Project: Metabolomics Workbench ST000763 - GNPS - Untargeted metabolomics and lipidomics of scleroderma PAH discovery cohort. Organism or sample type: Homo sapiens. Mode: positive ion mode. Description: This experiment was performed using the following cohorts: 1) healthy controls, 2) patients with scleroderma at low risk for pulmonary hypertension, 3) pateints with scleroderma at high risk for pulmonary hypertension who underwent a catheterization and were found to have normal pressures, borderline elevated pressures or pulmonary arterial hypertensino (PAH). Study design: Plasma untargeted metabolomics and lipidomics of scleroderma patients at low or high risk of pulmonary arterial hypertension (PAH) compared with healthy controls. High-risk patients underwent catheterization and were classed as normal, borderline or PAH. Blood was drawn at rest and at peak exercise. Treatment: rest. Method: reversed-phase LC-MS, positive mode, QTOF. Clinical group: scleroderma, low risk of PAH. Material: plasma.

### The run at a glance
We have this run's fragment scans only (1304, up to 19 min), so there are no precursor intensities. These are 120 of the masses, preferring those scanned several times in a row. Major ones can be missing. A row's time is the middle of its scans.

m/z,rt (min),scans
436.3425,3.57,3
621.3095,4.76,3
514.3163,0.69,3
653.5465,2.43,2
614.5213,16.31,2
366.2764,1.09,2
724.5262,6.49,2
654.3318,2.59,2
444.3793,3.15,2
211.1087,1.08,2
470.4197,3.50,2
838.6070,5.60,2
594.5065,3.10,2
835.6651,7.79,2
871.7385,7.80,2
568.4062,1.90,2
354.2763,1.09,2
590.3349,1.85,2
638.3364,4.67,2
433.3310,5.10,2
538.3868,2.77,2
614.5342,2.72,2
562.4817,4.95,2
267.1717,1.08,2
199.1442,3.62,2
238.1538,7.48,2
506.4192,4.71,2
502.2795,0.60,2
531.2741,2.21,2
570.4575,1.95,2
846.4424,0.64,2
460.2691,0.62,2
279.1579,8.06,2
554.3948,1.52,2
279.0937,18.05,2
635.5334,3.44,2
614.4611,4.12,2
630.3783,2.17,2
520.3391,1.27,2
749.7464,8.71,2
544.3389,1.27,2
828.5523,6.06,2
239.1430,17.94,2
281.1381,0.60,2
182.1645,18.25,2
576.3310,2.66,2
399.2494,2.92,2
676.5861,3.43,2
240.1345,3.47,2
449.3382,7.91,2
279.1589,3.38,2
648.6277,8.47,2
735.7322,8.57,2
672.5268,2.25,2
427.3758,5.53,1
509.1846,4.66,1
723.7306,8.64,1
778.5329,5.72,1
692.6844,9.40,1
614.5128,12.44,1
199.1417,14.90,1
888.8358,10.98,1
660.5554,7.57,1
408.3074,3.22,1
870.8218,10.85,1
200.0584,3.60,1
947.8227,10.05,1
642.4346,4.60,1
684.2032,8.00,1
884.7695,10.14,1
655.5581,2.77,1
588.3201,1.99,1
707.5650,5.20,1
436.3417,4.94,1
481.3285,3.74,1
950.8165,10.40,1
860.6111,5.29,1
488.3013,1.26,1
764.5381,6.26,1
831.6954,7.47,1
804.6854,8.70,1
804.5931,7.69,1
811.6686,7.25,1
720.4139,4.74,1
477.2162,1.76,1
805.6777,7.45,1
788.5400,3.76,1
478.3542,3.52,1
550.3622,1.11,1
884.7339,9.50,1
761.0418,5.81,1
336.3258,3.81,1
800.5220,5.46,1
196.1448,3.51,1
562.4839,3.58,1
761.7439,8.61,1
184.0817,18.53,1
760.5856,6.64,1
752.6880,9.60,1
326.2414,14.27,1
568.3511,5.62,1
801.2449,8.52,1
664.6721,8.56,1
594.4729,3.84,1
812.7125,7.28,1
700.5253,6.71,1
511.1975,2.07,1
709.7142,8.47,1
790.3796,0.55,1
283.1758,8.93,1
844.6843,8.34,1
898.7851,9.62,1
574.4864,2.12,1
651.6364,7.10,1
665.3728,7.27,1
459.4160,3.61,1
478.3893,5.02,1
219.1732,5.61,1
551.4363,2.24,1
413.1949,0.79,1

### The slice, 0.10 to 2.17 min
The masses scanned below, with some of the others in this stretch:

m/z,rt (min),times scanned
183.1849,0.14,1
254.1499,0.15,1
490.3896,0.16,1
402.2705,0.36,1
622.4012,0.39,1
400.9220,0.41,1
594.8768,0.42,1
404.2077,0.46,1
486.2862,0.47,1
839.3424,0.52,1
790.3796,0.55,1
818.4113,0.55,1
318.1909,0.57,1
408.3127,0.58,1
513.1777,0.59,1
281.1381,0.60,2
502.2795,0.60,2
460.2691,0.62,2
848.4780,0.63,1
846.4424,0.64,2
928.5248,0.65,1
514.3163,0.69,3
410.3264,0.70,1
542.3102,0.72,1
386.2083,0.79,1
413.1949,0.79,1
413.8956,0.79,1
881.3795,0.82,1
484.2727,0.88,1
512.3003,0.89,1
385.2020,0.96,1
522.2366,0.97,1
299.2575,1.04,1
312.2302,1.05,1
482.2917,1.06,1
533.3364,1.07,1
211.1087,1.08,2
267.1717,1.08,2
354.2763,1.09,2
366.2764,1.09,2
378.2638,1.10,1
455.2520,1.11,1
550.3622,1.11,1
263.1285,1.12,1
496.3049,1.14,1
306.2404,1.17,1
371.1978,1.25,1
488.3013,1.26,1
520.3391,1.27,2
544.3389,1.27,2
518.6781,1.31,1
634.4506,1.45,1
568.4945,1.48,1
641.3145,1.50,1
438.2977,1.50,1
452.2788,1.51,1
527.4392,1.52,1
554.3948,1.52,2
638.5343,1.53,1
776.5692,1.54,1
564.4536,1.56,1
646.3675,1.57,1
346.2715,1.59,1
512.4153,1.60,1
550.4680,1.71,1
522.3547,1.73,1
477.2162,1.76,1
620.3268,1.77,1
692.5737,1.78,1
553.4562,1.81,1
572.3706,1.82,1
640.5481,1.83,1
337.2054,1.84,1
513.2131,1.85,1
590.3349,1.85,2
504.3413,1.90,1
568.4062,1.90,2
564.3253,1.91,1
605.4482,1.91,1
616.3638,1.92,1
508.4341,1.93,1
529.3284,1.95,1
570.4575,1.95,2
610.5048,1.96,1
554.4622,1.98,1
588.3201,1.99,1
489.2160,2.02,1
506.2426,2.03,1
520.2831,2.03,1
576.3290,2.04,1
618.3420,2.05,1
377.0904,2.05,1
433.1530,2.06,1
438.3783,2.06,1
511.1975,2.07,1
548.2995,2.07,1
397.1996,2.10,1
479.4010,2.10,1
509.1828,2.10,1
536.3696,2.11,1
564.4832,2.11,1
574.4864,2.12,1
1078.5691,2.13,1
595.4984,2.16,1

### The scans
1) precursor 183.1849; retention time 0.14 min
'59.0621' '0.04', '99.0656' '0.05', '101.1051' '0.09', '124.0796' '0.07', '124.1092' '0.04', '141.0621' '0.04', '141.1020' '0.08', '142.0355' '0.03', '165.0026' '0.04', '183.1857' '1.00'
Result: Unassigned.

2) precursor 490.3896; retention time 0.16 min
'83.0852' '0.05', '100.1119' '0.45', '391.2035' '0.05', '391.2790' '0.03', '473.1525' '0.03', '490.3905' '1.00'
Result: Ion C30H52NO4+, likely [M+H]+ of C30H51NO4; structure open. Confidence 0.86.
Peaks: 490.3905 C30H52NO4+ precursor | 100.1119 C6H14N+ | 83.0852 C6H11+

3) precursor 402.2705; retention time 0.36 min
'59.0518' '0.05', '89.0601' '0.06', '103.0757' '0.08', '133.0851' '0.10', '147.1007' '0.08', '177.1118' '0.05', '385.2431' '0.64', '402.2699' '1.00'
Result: Tentatively COCCOCCOCCOCCOCCOCCOCCOCCO (C17H36O9, [M+NH4]+). Confidence 0.52.
Peaks: 402.2699 C17H40NO9+ precursor | 385.2431 C17H37O9+ (NH3 lost) | 177.1118 C8H17O4+ | 147.1007 C7H15O3+ | 133.0851 C6H13O3+ | 103.0757 C5H11O2+ | 89.0601 C4H9O2+
Chance of each structure for C17H36O9 [M+NH4]+: COCCOCCOCCOCCOCCOCCOCCOCCO (52%) | not listed (48%)

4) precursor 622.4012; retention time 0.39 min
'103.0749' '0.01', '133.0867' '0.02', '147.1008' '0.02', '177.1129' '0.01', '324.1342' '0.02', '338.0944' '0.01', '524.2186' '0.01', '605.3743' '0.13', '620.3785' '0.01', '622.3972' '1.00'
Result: Losses from the precursor: NH3 to 605.3743. Fragments with one fitting formula: 133.0867 C6H13O3+. Often a marker: 133.0867 (polyethylene glycol unit); isomers are possible. Ranked ion formulas (unconfirmed): C31H57N3NaO8+, score 0.10.

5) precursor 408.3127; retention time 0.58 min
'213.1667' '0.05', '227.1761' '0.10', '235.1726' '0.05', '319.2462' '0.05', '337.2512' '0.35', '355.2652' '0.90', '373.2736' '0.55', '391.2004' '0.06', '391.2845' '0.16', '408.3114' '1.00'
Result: Ion C24H42NO4+, likely [M+NH4]+ of C24H38O4; structure open. Confidence 0.92.
Peaks: 408.3114 C24H42NO4+ precursor | 391.2845 C24H39O4+ (NH3 lost) | 373.2736 C24H37O3+ (H2O + NH3 lost) | 355.2652 C24H35O2+ (2 H2O + NH3 lost) | 337.2512 C24H33O+
Chance of each structure for C24H38O4 [M+NH4]+: 12alpha-hydroxy-3-oxo-5beta-cholan-24-oate, CC(CCC(=O)O)C1CCC2C3CCC4CC(=O)CCC4(C)C3CC(O)C12C (28%) | 7alpha-hydroxy-3-oxo-5beta-cholan-24-oate, CC(CCC(=O)O)C1CCC2C3C(O)CC4CC(=O)CCC4(C)C3CCC12C (21%) | CC(CCC(=O)O)C1CCC2C3CC(=O)C4CC(O)CCC4(C)C3CCC12C (3%) | not listed (48%)

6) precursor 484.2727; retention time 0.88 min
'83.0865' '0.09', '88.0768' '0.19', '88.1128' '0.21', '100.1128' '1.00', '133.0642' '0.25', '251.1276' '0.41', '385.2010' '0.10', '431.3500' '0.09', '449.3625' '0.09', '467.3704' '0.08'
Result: Fragments with one fitting formula: 100.1128 C6H14N+, 88.1128 C5H14N+, 88.0768 C4H10NO+, 83.0865 C6H11+.

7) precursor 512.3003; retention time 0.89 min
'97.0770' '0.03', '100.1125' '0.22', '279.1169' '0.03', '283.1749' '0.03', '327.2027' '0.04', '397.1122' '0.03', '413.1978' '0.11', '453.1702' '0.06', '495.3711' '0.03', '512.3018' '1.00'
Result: Fragments with one fitting formula: 100.1125 C6H14N+, 97.0770 C5H9N2+.

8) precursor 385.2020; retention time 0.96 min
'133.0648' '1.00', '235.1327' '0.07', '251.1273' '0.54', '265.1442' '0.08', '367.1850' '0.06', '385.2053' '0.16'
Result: Ion C23H29O5+, likely [M+H]+ of C23H28O5; structure open. Confidence 0.86.
Peaks: 385.2053 C23H29O5+ precursor | 265.1442 C15H21O4+ (C8H8O lost) | 251.1273 C14H19O4+ (C9H10O lost) | 235.1327 C14H19O3+ (C9H10O2 lost) | 133.0648 C9H9O+

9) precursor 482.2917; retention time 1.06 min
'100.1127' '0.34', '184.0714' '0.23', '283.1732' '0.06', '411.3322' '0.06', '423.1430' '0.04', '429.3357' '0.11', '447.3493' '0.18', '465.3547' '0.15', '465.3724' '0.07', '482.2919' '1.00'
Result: Fragments with one fitting formula: 100.1127 C6H14N+.

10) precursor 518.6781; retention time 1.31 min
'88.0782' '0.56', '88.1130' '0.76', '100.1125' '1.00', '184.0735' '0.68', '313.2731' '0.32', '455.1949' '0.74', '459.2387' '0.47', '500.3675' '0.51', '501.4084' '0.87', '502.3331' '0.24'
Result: Fragments with one fitting formula: 100.1125 C6H14N+, 88.1130 C5H14N+.

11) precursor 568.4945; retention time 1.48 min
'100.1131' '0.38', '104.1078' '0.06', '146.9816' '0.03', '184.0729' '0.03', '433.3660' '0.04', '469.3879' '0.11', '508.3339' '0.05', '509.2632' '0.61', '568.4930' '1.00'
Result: Fragments with one fitting formula: 104.1078 C5H14NO+, 100.1131 C6H14N+.

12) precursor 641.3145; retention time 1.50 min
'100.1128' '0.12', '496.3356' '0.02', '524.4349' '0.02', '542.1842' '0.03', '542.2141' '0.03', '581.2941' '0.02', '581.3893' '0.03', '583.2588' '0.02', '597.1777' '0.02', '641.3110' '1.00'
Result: Losses from the precursor: C2H4O2 to 581.2941. Fragments with one fitting formula: 100.1128 C6H14N+.

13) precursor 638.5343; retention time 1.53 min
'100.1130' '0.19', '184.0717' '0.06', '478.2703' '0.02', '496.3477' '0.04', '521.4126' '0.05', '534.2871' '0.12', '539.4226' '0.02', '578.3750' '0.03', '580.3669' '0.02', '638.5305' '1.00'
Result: Fragments with one fitting formula: 100.1130 C6H14N+.

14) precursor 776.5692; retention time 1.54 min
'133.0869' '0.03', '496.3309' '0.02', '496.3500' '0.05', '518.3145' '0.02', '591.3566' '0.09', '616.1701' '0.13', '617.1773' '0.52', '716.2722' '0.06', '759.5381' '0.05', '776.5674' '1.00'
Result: Ion formula probably C38H82NO14+. This spectrum alone may not be enough to confirm it.

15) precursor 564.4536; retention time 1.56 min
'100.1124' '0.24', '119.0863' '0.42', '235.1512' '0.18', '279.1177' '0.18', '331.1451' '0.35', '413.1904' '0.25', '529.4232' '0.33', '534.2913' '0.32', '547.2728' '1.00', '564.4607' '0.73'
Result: Fragments with one fitting formula: 119.0863 C9H11+, 100.1124 C6H14N+.

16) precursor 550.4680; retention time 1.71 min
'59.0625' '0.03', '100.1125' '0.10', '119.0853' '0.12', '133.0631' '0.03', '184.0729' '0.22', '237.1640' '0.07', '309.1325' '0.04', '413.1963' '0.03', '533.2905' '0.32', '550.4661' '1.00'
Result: Fragments with one fitting formula: 119.0853 C9H11+, 100.1125 C6H14N+.

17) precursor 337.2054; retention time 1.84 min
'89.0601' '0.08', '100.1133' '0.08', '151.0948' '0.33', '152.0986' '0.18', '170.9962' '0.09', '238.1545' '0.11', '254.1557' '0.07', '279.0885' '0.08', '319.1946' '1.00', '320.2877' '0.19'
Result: Losses from the precursor: H2O to 319.1946. Fragments with one fitting formula: 100.1133 C6H14N+, 89.0601 C4H9O2+.

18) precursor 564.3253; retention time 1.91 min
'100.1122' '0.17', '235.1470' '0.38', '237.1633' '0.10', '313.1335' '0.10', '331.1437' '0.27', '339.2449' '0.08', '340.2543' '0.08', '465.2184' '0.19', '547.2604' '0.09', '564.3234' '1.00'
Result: Fragments with one fitting formula: 100.1122 C6H14N+.

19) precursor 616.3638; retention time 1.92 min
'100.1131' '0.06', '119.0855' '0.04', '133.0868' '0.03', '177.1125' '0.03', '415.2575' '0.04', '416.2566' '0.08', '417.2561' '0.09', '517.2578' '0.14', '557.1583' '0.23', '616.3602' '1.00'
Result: Fragments with one fitting formula: 133.0868 C6H13O3+, 119.0855 C9H11+, 100.1131 C6H14N+.

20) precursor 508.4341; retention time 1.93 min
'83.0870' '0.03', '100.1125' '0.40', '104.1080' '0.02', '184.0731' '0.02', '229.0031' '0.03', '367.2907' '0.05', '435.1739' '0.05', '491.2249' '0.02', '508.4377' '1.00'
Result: Ion formula probably C31H58NO4+. This spectrum alone may not be enough to confirm it. Confidence 0.78.

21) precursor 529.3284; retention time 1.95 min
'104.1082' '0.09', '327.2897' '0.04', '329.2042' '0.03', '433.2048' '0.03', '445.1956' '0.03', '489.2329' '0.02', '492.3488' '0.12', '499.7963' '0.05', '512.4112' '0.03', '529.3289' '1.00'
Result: Fragments with one fitting formula: 104.1082 C5H14NO+. Often a marker: 104.1082 (choline); isomers are possible.

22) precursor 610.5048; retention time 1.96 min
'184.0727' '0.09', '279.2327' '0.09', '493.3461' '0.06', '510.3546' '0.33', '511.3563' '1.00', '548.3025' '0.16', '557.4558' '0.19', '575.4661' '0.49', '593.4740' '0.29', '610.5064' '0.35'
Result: Ion C36H68NO6+, likely [M+NH4]+ of C36H64O6; structure open.

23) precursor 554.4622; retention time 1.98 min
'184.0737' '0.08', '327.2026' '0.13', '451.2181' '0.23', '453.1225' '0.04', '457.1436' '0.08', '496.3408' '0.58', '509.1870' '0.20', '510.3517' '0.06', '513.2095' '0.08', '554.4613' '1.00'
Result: Ion formula probably C29H64NO8+.

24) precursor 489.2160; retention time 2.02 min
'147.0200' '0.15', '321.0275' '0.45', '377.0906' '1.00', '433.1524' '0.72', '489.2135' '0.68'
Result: Ion formula probably C23H39O7P2+. Another ion of the same compound would help confirm this. Confidence 0.80.
Peaks: 489.2135 C23H39O7P2+ precursor | 433.1524 C19H31O7P2+ (C4H8 lost) | 377.0906 C15H23O7P2+ (C8H16 lost) | 321.0275 C11H15O7P2+ (C12H24 lost) | 147.0200 C5H8O3P+

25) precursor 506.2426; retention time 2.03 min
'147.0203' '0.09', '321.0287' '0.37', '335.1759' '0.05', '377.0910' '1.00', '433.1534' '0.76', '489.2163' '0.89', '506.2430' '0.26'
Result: Ion C23H42NO7P2+, likely [M+NH4]+ of C23H38O7P2; structure open. Confidence 0.81.
Peaks: 506.2430 C23H42NO7P2+ precursor | 489.2163 C23H39O7P2+ (NH3 lost) | 433.1534 C19H31O7P2+ (C4H11N lost) | 377.0910 C15H23O7P2+ (C8H19N lost) | 321.0287 C11H15O7P2+ (C12H27N lost) | 147.0203 C5H8O3P+
Chance of each structure for C23H38O7P2 [M+NH4]+: CC(C)(C)c1cc(C(C)(C)C)c(OP2OCC3(CO2)COP(=O)(O)OC3)c(C(C)(C)C)c1 (in silico) (18%) | not listed (82%)

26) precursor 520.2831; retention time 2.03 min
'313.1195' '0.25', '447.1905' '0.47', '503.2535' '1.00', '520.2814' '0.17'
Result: Ranked ion formulas (unconfirmed): C30H38N3O5+, score 0.09.

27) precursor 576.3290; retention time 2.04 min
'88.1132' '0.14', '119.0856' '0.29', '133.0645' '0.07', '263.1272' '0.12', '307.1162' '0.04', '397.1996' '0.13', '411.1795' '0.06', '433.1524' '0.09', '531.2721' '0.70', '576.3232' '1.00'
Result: Losses from the precursor: C2H7N to 531.2721. Fragments with one fitting formula: 119.0856 C9H11+, 88.1132 C5H14N+. Ranked ion formulas (unconfirmed): C28H51NO9P+, score 0.38; C35H46NO6+, score 0.11.

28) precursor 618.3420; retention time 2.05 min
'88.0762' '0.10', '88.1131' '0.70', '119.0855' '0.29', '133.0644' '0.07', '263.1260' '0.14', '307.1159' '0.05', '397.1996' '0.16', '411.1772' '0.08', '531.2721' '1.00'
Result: Fragments with one fitting formula: 119.0855 C9H11+, 88.1131 C5H14N+, 88.0762 C4H10NO+.

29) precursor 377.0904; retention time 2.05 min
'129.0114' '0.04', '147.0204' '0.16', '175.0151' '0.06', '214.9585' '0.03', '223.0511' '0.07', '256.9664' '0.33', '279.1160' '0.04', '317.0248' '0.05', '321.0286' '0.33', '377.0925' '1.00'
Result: Reads as iron adduct ion (FeC17H23NO5+). Confidence 0.82.

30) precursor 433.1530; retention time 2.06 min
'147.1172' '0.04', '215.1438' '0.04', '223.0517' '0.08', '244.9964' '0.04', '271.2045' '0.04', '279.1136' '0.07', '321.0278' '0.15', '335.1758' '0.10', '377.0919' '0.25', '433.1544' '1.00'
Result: Ion C24H27NaO4P+, likely [M+Na]+ of C24H27O4P; structure open. Another ion of the same compound would help confirm this. Confidence 0.75.
Peaks: 433.1544 C24H27NaO4P+ precursor | 377.0919 C20H19NaO4P+ (C4H8 lost) | 321.0278 C16H11NaO4P+ (C8H16 lost) | 244.9964 C10H7NaO4P+ (C14H20 lost) | 215.1438 C15H19O+ | 147.1172 C11H15+

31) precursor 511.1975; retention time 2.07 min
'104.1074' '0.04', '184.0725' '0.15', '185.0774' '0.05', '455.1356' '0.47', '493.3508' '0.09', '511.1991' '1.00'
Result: Appears at about the same time as scan 25, and together they fit one molecule, C23H38O7P2, as [M+NH4]+ there and [M+Na]+ here. Without that clue: Losses from the precursor: C4H8 to 455.1356. Fragments with one fitting formula: 104.1074 C5H14NO+.

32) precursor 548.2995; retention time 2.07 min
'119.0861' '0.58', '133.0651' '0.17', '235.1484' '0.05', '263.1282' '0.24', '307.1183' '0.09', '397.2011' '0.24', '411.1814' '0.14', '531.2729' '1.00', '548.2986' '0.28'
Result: Ion C33H42NO6+, likely [M+NH4]+ of C33H38O6; structure open. Confidence 0.90.
Peaks: 548.2986 C33H42NO6+ precursor | 531.2729 C33H39O6+ (NH3 lost) | 411.1814 C24H27O6+ (C9H15N lost) | 397.2011 C24H29O5+ (C9H13NO lost) | 307.1183 C16H19O6+ | 263.1282 C15H19O4+ | 235.1484 C18H19+ | 133.0651 C9H9O+ | 119.0861 C9H11+

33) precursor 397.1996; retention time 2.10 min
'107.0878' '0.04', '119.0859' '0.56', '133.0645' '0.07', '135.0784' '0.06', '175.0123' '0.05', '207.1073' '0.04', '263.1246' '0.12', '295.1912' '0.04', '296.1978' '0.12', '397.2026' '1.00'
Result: Ion formula probably C24H29O5+. Confidence 0.66.
Peaks: 397.2026 C24H29O5+ precursor | 133.0645 C9H9O+ | 119.0859 C9H11+
Chance of each structure for C24H30O6 [M+H-H2O]+: Dimethyldibenzylidene sorbitol, Cc1ccc(C2OC3COC(c4ccc(C)c(C)c4)OC3C(C(O)CO)O2)cc1C (17%) | not listed (83%)

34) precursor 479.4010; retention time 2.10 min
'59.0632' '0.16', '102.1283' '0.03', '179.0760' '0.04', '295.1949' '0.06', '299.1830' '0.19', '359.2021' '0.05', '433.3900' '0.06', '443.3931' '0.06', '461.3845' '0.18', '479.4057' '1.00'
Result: Ion formula probably C25H55N2O6+. Another ion of the same compound would help confirm this.

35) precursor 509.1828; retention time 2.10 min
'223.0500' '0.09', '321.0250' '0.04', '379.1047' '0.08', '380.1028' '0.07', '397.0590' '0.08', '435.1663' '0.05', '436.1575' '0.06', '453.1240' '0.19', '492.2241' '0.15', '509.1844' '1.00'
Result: Losses from the precursor: C4H8 to 453.1240.

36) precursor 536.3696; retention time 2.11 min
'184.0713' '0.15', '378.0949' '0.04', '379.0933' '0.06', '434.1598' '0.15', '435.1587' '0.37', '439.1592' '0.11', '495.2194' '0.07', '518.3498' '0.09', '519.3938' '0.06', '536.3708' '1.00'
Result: Ion formula C27H55NO7P+; adduct and structure open.

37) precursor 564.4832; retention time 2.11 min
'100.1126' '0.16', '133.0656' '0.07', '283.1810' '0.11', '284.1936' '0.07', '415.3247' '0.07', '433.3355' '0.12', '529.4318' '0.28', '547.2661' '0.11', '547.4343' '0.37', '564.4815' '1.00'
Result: Fragments with one fitting formula: 100.1126 C6H14N+.

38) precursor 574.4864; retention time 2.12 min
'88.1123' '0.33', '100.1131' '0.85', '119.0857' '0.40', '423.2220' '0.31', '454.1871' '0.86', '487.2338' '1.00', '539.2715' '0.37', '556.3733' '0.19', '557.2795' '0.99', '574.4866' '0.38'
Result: Fragments with one fitting formula: 119.0857 C9H11+, 100.1131 C6H14N+, 88.1123 C5H14N+.

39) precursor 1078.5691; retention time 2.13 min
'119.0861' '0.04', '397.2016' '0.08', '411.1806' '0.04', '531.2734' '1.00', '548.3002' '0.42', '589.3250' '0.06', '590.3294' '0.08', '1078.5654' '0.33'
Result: Comes out with scan 32, and together they fit one molecule, C33H38O6, as [M+NH4]+ there and [2M+NH4]+ here. So this ion is probably C66H80NO12+.

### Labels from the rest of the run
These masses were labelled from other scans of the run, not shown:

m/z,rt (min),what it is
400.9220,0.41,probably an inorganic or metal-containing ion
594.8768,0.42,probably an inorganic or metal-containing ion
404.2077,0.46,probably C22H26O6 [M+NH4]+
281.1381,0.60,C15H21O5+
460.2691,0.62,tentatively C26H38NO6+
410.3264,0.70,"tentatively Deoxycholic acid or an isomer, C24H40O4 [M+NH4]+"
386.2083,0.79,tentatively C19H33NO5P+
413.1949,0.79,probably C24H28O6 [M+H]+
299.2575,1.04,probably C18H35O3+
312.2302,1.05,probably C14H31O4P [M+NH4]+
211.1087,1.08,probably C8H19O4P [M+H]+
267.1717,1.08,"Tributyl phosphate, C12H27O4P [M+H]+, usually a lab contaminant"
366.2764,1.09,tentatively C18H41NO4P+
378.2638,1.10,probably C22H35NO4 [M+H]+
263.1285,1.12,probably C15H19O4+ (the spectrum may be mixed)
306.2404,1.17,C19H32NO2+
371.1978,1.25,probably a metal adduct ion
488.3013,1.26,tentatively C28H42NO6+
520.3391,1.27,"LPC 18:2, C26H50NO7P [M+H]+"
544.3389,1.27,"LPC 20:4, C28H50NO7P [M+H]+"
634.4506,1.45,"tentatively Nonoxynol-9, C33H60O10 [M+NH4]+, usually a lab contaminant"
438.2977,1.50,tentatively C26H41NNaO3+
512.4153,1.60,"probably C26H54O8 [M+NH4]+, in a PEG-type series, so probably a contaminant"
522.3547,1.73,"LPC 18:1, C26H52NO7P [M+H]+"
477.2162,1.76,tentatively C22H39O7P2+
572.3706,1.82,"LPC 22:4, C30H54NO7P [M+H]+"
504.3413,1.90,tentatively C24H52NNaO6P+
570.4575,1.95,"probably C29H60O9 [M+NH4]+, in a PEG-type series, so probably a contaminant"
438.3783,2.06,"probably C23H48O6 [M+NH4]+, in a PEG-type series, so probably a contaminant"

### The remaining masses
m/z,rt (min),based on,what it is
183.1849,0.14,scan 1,unassigned
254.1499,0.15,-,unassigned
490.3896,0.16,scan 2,probably C30H51NO4 [M+H]+
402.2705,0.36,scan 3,"tentatively COCCOCCOCCOCCOCCOCCOCCOCCO, C17H36O9 [M+NH4]+, usually a lab contaminant"
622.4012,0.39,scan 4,unassigned
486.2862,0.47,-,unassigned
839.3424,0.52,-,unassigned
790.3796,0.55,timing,probably [2M+NH4]+ of the molecule that gives 404.2077 (C22H26O6)
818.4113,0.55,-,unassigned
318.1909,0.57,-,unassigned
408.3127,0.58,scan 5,probably C24H38O4 [M+NH4]+
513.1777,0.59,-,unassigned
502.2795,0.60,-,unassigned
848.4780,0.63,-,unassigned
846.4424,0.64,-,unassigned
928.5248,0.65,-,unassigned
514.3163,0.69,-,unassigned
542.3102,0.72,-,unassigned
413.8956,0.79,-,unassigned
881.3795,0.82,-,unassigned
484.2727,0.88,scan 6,unassigned
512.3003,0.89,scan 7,unassigned
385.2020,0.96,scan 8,probably C23H28O5 [M+H]+
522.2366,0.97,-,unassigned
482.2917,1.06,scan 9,unassigned
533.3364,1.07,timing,"probably [2M+H]+ of the molecule that gives 267.1717 (Tributyl phosphate), usually a lab contaminant"
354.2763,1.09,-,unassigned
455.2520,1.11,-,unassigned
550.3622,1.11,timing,"probably [2M+NH4]+ of the molecule that gives 267.1717 (Tributyl phosphate), usually a lab contaminant"
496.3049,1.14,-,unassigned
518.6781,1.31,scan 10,unassigned
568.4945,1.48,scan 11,unassigned
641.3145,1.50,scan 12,unassigned
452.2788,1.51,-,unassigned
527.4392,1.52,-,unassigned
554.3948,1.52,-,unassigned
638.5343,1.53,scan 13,unassigned
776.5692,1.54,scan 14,tentatively C38H82NO14+
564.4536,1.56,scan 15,unassigned
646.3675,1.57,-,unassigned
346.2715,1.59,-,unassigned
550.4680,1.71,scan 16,unassigned
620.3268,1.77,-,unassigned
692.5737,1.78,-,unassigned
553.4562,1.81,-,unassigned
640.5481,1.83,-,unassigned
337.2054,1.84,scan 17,unassigned
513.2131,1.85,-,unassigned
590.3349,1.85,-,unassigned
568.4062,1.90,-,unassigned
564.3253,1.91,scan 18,unassigned
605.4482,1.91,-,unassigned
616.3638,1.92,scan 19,unassigned
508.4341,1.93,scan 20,tentatively C31H58NO4+
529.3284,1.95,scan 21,unassigned
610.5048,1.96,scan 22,probably C36H64O6 [M+NH4]+
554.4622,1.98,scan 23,tentatively C29H64NO8+
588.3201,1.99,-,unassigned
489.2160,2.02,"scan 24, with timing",probably [M+H]+ of the molecule that gives 506.2426 (C23H38O7P2)
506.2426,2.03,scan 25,probably C23H38O7P2 [M+NH4]+
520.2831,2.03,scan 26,unassigned
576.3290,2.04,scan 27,unassigned
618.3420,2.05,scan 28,unassigned
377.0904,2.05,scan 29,probably an iron adduct ion
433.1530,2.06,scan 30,probably C24H27O4P [M+Na]+
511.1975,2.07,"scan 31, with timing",probably [M+Na]+ of the molecule that gives 506.2426 (C23H38O7P2)
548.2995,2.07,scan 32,probably C33H38O6 [M+NH4]+
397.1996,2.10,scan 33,tentatively C24H29O5+
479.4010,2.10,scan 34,tentatively C25H55N2O6+
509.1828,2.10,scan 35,unassigned
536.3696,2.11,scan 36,probably C27H55NO7P+
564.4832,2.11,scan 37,unassigned
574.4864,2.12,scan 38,unassigned
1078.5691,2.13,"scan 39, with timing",probably [2M+NH4]+ of the molecule that gives 548.2995 (C33H38O6)
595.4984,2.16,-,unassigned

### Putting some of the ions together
- At 0.46 min, 2 masses probably come from one molecule, C22H26O6: 404.2077 [M+NH4]+ and 790.3796 [2M+NH4]+.
- At 1.08 min, 3 masses probably come from one molecule, Tributyl phosphate (C12H27O4P), usually a lab contaminant: 267.1717 [M+H]+, 533.3364 [2M+H]+ and 550.3622 [2M+NH4]+.
- At 2.03 min, 3 masses probably come from one molecule, C23H38O7P2: 506.2426 [M+NH4]+, 489.2160 [M+H]+ and 511.1975 [M+Na]+.
- At 2.07 min, 2 masses probably come from one molecule, C33H38O6: 548.2995 [M+NH4]+ and 1078.5691 [2M+NH4]+.